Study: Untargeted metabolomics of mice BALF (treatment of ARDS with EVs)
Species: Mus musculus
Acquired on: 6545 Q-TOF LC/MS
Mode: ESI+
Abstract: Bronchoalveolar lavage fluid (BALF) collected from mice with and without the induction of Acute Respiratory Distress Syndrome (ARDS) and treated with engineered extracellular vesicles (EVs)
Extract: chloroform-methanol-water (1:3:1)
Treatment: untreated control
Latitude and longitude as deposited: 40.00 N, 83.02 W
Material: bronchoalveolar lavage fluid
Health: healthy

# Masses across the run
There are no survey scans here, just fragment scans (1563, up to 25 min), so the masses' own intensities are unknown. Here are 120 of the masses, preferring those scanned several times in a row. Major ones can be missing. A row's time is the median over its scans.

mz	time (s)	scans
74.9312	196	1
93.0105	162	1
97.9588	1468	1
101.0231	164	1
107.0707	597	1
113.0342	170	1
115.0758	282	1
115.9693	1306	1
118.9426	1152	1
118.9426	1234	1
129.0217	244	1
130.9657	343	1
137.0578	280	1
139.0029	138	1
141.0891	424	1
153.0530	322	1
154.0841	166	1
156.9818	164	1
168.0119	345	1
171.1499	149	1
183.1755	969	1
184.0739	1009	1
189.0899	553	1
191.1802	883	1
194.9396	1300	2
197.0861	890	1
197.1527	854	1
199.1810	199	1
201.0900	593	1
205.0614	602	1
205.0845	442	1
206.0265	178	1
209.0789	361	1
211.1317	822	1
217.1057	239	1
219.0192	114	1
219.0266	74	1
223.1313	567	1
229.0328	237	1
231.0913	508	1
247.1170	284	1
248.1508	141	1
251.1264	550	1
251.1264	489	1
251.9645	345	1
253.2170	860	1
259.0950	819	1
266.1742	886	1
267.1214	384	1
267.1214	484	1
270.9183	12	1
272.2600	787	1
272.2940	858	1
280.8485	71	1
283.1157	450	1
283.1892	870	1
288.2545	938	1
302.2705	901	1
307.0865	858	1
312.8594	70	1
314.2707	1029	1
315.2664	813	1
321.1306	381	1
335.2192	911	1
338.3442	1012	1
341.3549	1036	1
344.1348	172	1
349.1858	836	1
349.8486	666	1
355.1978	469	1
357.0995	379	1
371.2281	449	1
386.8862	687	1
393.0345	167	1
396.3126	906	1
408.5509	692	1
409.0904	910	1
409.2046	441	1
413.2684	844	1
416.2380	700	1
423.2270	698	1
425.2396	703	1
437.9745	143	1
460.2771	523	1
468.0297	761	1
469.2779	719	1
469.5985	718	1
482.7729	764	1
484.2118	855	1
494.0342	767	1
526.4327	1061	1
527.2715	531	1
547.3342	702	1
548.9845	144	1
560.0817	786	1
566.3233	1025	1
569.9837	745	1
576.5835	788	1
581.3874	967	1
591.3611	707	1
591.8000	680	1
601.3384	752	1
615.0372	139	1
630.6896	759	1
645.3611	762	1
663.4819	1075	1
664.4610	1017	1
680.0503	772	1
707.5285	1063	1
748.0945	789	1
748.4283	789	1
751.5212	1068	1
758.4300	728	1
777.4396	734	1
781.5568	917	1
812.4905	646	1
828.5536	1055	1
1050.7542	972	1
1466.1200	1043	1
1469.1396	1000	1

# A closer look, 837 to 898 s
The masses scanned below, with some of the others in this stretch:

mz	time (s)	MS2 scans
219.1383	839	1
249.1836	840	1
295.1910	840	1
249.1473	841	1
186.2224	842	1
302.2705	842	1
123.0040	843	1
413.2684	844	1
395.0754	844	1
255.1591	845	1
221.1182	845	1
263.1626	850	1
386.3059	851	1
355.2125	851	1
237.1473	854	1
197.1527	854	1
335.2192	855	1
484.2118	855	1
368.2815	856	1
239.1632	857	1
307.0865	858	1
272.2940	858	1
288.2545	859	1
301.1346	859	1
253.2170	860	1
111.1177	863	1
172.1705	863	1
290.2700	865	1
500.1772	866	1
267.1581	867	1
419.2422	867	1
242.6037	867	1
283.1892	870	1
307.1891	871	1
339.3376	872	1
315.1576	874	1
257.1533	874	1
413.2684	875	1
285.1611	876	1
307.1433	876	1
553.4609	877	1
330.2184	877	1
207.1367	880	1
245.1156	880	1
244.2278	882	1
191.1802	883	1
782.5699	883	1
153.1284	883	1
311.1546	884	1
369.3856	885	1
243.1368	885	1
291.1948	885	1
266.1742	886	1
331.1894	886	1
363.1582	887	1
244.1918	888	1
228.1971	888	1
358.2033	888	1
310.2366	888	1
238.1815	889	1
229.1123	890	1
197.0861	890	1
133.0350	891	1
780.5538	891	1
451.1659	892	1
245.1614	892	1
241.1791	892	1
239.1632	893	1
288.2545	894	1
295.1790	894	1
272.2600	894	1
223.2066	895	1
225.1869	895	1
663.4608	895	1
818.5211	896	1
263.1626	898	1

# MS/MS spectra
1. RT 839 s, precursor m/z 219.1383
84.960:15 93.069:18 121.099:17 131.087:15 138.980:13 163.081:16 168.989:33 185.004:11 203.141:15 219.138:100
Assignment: The ion is C14H19O2+. This scan alone may not settle the call.

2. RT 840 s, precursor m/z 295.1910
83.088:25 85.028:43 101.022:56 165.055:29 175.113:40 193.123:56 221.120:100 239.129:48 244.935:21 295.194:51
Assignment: Mass differences fit C4H8 to 239.129.

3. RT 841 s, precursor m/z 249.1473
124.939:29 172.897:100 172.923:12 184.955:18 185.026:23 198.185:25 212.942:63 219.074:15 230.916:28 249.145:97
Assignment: Tentative composition C13H22NaO3+. This scan alone may not settle the call.

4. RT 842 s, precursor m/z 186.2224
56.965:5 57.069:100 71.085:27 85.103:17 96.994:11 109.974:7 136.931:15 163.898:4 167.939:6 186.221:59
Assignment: The ion is C12H28N+. This scan alone may not settle the call.
Peak formulas, by exact mass:
57.069 = C4H9+
71.085 = C5H11+
186.221 = C12H28N+ (precursor)

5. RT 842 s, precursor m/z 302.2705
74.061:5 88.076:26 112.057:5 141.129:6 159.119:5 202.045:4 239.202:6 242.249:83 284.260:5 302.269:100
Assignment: The ion is C17H36NO3+. This scan alone may not settle the call.
Peak formulas, by exact mass:
88.076 = C4H10NO+
242.249 = C15H32NO+ loss of C2H4O2
284.260 = C17H34NO2+ loss of H2O
302.269 = C17H36NO3+ (precursor)

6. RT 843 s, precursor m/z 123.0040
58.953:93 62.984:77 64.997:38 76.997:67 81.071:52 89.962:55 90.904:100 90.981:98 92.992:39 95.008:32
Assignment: Likely inorganic or metal-containing ion. This scan alone may not settle the call.

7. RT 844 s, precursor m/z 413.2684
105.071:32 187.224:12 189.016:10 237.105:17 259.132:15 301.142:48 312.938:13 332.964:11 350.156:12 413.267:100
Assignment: Tentative composition C24H38NaO4+.

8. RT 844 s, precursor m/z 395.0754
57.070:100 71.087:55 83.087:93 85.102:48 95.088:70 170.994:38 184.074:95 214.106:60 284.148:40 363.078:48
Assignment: Unknown.

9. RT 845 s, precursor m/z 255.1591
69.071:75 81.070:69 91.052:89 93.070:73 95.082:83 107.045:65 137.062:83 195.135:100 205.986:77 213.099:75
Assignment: Unknown.

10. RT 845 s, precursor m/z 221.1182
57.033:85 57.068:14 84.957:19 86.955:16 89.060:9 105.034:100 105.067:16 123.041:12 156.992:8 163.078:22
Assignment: Likely formula C13H16O3 ([M+H]+, ion C13H17O3+). This scan alone may not settle the call.
Peak formulas, by exact mass:
57.033 = C3H5O+
105.034 = C7H5O+

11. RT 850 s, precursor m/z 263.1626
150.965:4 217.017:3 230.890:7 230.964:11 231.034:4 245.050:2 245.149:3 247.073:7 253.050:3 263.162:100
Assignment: Tentative composition C14H24NaO3+. This ion alone may not settle the call.

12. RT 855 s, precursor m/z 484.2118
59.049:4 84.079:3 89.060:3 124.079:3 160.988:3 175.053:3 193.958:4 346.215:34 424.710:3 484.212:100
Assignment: Not annotated.

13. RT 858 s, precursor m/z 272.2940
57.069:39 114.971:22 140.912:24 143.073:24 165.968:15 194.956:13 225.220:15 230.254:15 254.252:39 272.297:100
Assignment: Unknown.

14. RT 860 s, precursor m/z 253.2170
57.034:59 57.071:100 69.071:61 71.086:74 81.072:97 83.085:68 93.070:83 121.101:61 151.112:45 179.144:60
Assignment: The ion is C16H29O2+.
Peak formulas, by exact mass:
57.034 = C3H5O+
57.071 = C4H9+
69.071 = C5H9+
71.086 = C5H11+
83.085 = C6H11+
93.070 = C7H9+
121.101 = C9H13+
151.112 = C10H15O+
179.144 = C12H19O+ loss of C4H10O

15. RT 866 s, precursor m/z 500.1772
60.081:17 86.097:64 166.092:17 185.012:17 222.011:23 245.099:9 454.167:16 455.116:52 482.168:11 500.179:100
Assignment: Mass differences fit H2O to 482.168. Ranked ion formulas (unconfirmed): C22H29F2N3O6P+, score 0.11.

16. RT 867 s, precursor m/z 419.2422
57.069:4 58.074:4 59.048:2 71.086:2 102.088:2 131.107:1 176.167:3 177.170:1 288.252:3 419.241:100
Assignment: No confident match or formula.

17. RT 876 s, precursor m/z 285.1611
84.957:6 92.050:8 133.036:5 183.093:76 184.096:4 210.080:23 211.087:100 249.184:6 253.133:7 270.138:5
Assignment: The ion is C17H21N2O2+.
Peak formulas, by exact mass:
92.050 = C6H6N+
183.093 = C12H11N2+
210.080 = C13H10N2O+•
211.087 = C13H11N2O+ loss of C4H10O
253.133 = C16H17N2O+ loss of CH4O

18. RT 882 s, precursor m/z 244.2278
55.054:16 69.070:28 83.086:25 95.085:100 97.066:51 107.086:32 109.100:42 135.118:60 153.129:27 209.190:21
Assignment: Likely formula C14H26O2 ([M+NH4]+, ion C14H30NO2+).
Peak formulas, by exact mass:
55.054 = C4H7+
69.070 = C5H9+
83.086 = C6H11+
95.085 = C7H11+
107.086 = C8H11+
209.190 = C14H25O+ loss of H2O + NH3

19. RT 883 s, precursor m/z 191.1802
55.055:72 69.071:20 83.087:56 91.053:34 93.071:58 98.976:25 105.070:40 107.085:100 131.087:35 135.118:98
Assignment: The ion is C14H23+.
Peak formulas, by exact mass:
55.055 = C4H7+
69.071 = C5H9+
83.087 = C6H11+
93.071 = C7H9+ loss of C7H14
105.070 = C8H9+ loss of C6H14
107.085 = C8H11+ loss of C6H12
135.118 = C10H15+ loss of C4H8

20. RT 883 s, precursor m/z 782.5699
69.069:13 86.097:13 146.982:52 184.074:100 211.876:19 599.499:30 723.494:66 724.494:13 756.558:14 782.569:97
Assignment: Tentative composition C42H82NNaO8P+. Likely class: Glycerophospholipids.
Peak formulas, by exact mass:
86.097 = C5H12N+
146.982 = C2H5NaO4P+
723.494 = C39H73NaO8P+ loss of C3H9N
724.494 = C38H72NNaO8P+ loss of C4H10
782.569 = C42H82NNaO8P+ (precursor)

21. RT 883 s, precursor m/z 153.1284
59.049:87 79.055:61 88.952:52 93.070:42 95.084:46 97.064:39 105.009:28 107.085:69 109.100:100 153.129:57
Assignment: The ion is C10H17O+.

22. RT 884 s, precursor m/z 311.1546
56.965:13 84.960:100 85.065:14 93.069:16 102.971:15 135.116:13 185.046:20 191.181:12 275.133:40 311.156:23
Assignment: Mass differences fit 2 H2O to 275.133.

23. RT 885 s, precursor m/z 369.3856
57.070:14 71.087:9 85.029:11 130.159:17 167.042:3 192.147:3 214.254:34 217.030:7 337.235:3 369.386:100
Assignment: Tentative composition C23H49N2O+.
Peak formulas, by exact mass:
57.070 = C4H9+
71.087 = C5H11+
130.159 = C8H20N+
214.254 = C14H32N+
369.386 = C23H49N2O+ (precursor)
Structure candidates for C23H48N2O [M+H]+, most likely first:
Stearamidopropyl dimethylamine, CCCCCCCCCCCCCCCCCC(=O)NCCCN(C)C, p=0.07
1-octyl-3-tetradecylurea, CCCCCCCCCCCCCCNC(=O)NCCCCCCCC, p=0.05
1,1-diheptyl-3-octylurea, CCCCCCCCNC(=O)N(CCCCCCC)CCCCCCC, p=0.05
other, p=0.83

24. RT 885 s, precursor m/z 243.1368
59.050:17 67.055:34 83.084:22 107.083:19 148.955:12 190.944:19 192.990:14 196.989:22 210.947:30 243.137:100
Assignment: The ion is C14H20NaO2+. This ion alone may not settle the call.

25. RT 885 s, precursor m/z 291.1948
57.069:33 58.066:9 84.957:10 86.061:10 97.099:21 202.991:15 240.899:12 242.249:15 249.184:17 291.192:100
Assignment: Mass differences fit C2H2O to 249.184.

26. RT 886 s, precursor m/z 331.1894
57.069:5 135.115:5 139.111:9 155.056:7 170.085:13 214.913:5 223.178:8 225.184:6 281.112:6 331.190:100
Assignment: Unknown.

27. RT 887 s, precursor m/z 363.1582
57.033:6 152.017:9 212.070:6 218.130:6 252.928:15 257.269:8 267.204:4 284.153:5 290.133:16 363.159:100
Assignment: Tentative composition C21H24NaO4+. This ion alone may not settle the call.

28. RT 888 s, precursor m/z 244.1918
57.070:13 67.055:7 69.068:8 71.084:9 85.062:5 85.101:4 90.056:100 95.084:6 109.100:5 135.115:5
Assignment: Ranked ion formulas (unconfirmed): C13H26NO3+, score 0.58. The first would be C13H25NO3 as [M+H]+. Assuming C13H26NO3+: fragments: 90.056 C3H8NO2+, 85.101 C6H13+, 67.055 C5H7+, 57.070 C4H9+. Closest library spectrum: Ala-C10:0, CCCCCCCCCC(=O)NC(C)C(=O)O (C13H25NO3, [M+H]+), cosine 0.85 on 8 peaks; too weak to name it.

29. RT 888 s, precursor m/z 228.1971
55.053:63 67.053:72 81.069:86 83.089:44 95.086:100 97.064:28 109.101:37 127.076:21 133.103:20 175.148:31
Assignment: The ion is C13H26NO2+. Likely class: Fatty Acyls. This scan alone may not settle the call.
Peak formulas, by exact mass:
81.069 = C6H9+
95.086 = C7H11+
109.101 = C8H13+
127.076 = C7H11O2+
175.148 = C13H19+ loss of 2 H2O + NH3

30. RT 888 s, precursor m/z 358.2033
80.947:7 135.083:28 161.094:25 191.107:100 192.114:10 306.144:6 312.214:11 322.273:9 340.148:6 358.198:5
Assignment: [M+NH4]+ of C21H24O4; best candidate, uncertain: Bisphenol A diglycidyl ether, CC(C)(c1ccc(OCC2CO2)cc1)c1ccc(OCC2CO2)cc1. Likely class: Benzene and substituted derivatives. This scan alone may not settle the call.
Peak formulas, by exact mass:
191.107 = C12H15O2+
358.198 = C21H28NO4+ (precursor)
Structure candidates for C21H24O4 [M+NH4]+, most likely first:
Bisphenol A diglycidyl ether, CC(C)(c1ccc(OCC2CO2)cc1)c1ccc(OCC2CO2)cc1, p=0.61
CC(C)(c1ccc(OCC2CO2)cc1)c1ccc(OC2COC2)cc1, p=0.03
other, p=0.36

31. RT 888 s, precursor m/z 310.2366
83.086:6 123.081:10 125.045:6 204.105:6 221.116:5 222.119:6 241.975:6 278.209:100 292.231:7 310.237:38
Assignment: Tentative composition C16H33NNaO3+.
Peak formulas, by exact mass:
83.086 = C6H11+
123.081 = C8H11O+
278.209 = C15H29NNaO2+ loss of CH4O
310.237 = C16H33NNaO3+ (precursor)

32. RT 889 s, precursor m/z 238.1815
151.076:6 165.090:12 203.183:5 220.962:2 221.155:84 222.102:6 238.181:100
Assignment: The ion is C14H24NO2+.
Peak formulas, by exact mass:
151.076 = C9H11O2+ loss of C5H13N
165.090 = C10H13O2+ loss of C4H11N
221.155 = C14H21O2+ loss of NH3
238.181 = C14H24NO2+ (precursor)

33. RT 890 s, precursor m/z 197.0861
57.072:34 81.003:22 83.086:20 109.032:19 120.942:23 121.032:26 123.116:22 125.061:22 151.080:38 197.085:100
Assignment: Mass differences fit CH2O2 to 151.080.

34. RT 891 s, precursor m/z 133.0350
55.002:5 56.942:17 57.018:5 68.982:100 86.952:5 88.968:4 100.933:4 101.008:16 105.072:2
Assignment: Probably not a sample metabolite as such: magnesium adduct ion, MgC3H9O4+.

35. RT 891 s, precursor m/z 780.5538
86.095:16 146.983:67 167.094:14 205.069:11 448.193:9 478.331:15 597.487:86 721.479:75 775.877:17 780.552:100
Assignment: Likely the lipid PC 34:2 (C42H80NO8P, [M+Na]+).
Peak formulas, by exact mass:
167.094 = C9H13NO2+•
721.479 = C39H71NaO8P+ loss of C3H9N
780.552 = C42H80NNaO8P+ (precursor)

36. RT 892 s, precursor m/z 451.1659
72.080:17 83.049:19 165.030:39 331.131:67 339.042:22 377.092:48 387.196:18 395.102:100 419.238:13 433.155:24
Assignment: Formula only (level 4): C18H20F2N8O4, [M+H]+.
Peak formulas, by exact mass:
83.049 = C5H7O+
331.131 = C15H16FN6O2+
339.042 = C10H5F2N8O4+
377.092 = C14H11F2N8O3+ loss of C4H10O
395.102 = C14H13F2N8O4+ loss of C4H8
433.155 = C18H19F2N8O3+ loss of H2O

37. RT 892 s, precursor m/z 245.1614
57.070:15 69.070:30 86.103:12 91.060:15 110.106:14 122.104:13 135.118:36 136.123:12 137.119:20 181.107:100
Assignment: No confident match or formula.

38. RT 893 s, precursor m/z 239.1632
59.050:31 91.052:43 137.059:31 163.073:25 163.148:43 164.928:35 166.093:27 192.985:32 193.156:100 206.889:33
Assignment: Unknown.

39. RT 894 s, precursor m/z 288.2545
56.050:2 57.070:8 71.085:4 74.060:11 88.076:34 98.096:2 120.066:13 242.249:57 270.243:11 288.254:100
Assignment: Likely formula C16H33NO3 ([M+H]+, ion C16H34NO3+). Likely class: Carboxylic acids and derivatives.
Peak formulas, by exact mass:
56.050 = C3H6N+
57.070 = C4H9+
71.085 = C5H11+
74.060 = C3H8NO+
88.076 = C4H10NO+
120.066 = C4H10NO3+
242.249 = C15H32NO+ loss of CH2O2
270.243 = C16H32NO2+ loss of H2O
288.254 = C16H34NO3+ (precursor)
Structure candidates for C16H33NO3 [M+H]+, most likely first:
2-[dodecyl(2-hydroxyethyl)amino]acetic acid, CCCCCCCCCCCCN(CCO)CC(=O)O, p=0.25
other, p=0.75

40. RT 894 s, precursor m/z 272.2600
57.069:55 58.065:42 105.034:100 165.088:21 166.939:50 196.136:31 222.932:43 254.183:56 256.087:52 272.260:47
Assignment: Likely formula C16H33NO2 ([M+H]+, ion C16H34NO2+).

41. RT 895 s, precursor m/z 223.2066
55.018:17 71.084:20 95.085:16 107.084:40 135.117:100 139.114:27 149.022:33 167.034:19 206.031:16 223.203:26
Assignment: [M+H]+ of C15H26O; best candidate, uncertain: Cedrol, CC1CCC2C(C)(C)C3CC12CCC3(C)O.

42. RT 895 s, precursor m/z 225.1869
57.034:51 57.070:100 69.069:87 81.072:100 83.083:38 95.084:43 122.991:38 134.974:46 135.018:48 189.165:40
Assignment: The ion is C14H25O2+. This scan alone may not settle the call. Much of the strong signal is not assigned to this ion.

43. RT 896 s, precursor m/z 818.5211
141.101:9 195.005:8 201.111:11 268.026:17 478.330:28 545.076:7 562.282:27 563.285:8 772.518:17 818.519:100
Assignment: No confident match or formula.

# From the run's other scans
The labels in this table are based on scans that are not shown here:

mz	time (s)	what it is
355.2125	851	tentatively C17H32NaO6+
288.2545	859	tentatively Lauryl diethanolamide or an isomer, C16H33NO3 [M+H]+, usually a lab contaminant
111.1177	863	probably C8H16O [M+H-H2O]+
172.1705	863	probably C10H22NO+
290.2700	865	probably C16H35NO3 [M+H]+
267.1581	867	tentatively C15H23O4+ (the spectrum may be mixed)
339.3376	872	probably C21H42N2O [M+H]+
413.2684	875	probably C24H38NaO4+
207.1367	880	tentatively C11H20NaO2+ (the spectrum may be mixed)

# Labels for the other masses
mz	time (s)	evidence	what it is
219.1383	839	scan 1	probably C14H19O2+
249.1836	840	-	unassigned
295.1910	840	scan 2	unassigned
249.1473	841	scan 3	tentatively C13H22NaO3+
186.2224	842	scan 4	probably C12H28N+
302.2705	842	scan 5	probably C17H36NO3+
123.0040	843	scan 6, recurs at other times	probably an inorganic or metal-containing ion (perhaps background, or a peak's tail)
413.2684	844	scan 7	tentatively C24H38NaO4+
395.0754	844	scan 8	unassigned
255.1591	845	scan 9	unassigned
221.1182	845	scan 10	probably C13H16O3 [M+H]+
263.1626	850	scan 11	tentatively C14H24NaO3+
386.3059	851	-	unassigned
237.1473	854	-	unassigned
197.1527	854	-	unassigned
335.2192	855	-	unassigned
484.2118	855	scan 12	unassigned
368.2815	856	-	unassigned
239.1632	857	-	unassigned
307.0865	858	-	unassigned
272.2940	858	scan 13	unassigned
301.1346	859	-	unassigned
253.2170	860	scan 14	C16H29O2+
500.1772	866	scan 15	unassigned
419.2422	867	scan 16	unassigned
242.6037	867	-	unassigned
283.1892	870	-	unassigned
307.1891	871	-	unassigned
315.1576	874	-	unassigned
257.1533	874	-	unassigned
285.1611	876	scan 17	C17H21N2O2+
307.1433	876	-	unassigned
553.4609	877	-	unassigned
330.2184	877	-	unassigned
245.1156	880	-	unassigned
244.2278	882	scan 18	probably C14H26O2 [M+NH4]+
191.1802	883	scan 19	C14H23+
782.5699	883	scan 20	tentatively C42H82NNaO8P+
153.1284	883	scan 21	probably C10H17O+
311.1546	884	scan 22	unassigned
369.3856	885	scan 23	tentatively C23H49N2O+
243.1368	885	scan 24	probably C14H20NaO2+
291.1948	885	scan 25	unassigned
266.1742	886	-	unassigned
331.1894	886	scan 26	unassigned
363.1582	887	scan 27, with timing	probably [M+Na]+ of the molecule that gives 358.2033 (tentatively Bisphenol A diglycidyl ether), usually a lab contaminant
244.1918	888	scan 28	unassigned
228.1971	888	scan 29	probably C13H26NO2+
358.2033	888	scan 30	tentatively Bisphenol A diglycidyl ether, C21H24O4 [M+NH4]+, usually a lab contaminant
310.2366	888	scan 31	tentatively C16H33NNaO3+
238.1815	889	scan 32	C14H24NO2+
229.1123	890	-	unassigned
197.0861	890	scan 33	unassigned
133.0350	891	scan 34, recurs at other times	probably a magnesium adduct ion (perhaps background, or a peak's tail)
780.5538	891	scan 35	likely PC 34:2, C42H80NO8P [M+Na]+
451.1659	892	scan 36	probably C18H20F2N8O4 [M+H]+
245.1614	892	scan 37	unassigned
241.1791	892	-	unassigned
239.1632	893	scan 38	unassigned
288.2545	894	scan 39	probably C16H33NO3 [M+H]+
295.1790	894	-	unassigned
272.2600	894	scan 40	probably C16H33NO2 [M+H]+
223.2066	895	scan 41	tentatively Cedrol, C15H26O [M+H]+
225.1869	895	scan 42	probably C14H25O2+ (the spectrum may be mixed)
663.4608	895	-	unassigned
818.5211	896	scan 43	unassigned
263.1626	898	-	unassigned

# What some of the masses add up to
- At 888 s, 2 masses probably come from one molecule, tentatively Bisphenol A diglycidyl ether (C21H24O4), usually a lab contaminant: 358.2033 [M+NH4]+ and 363.1582 [M+Na]+.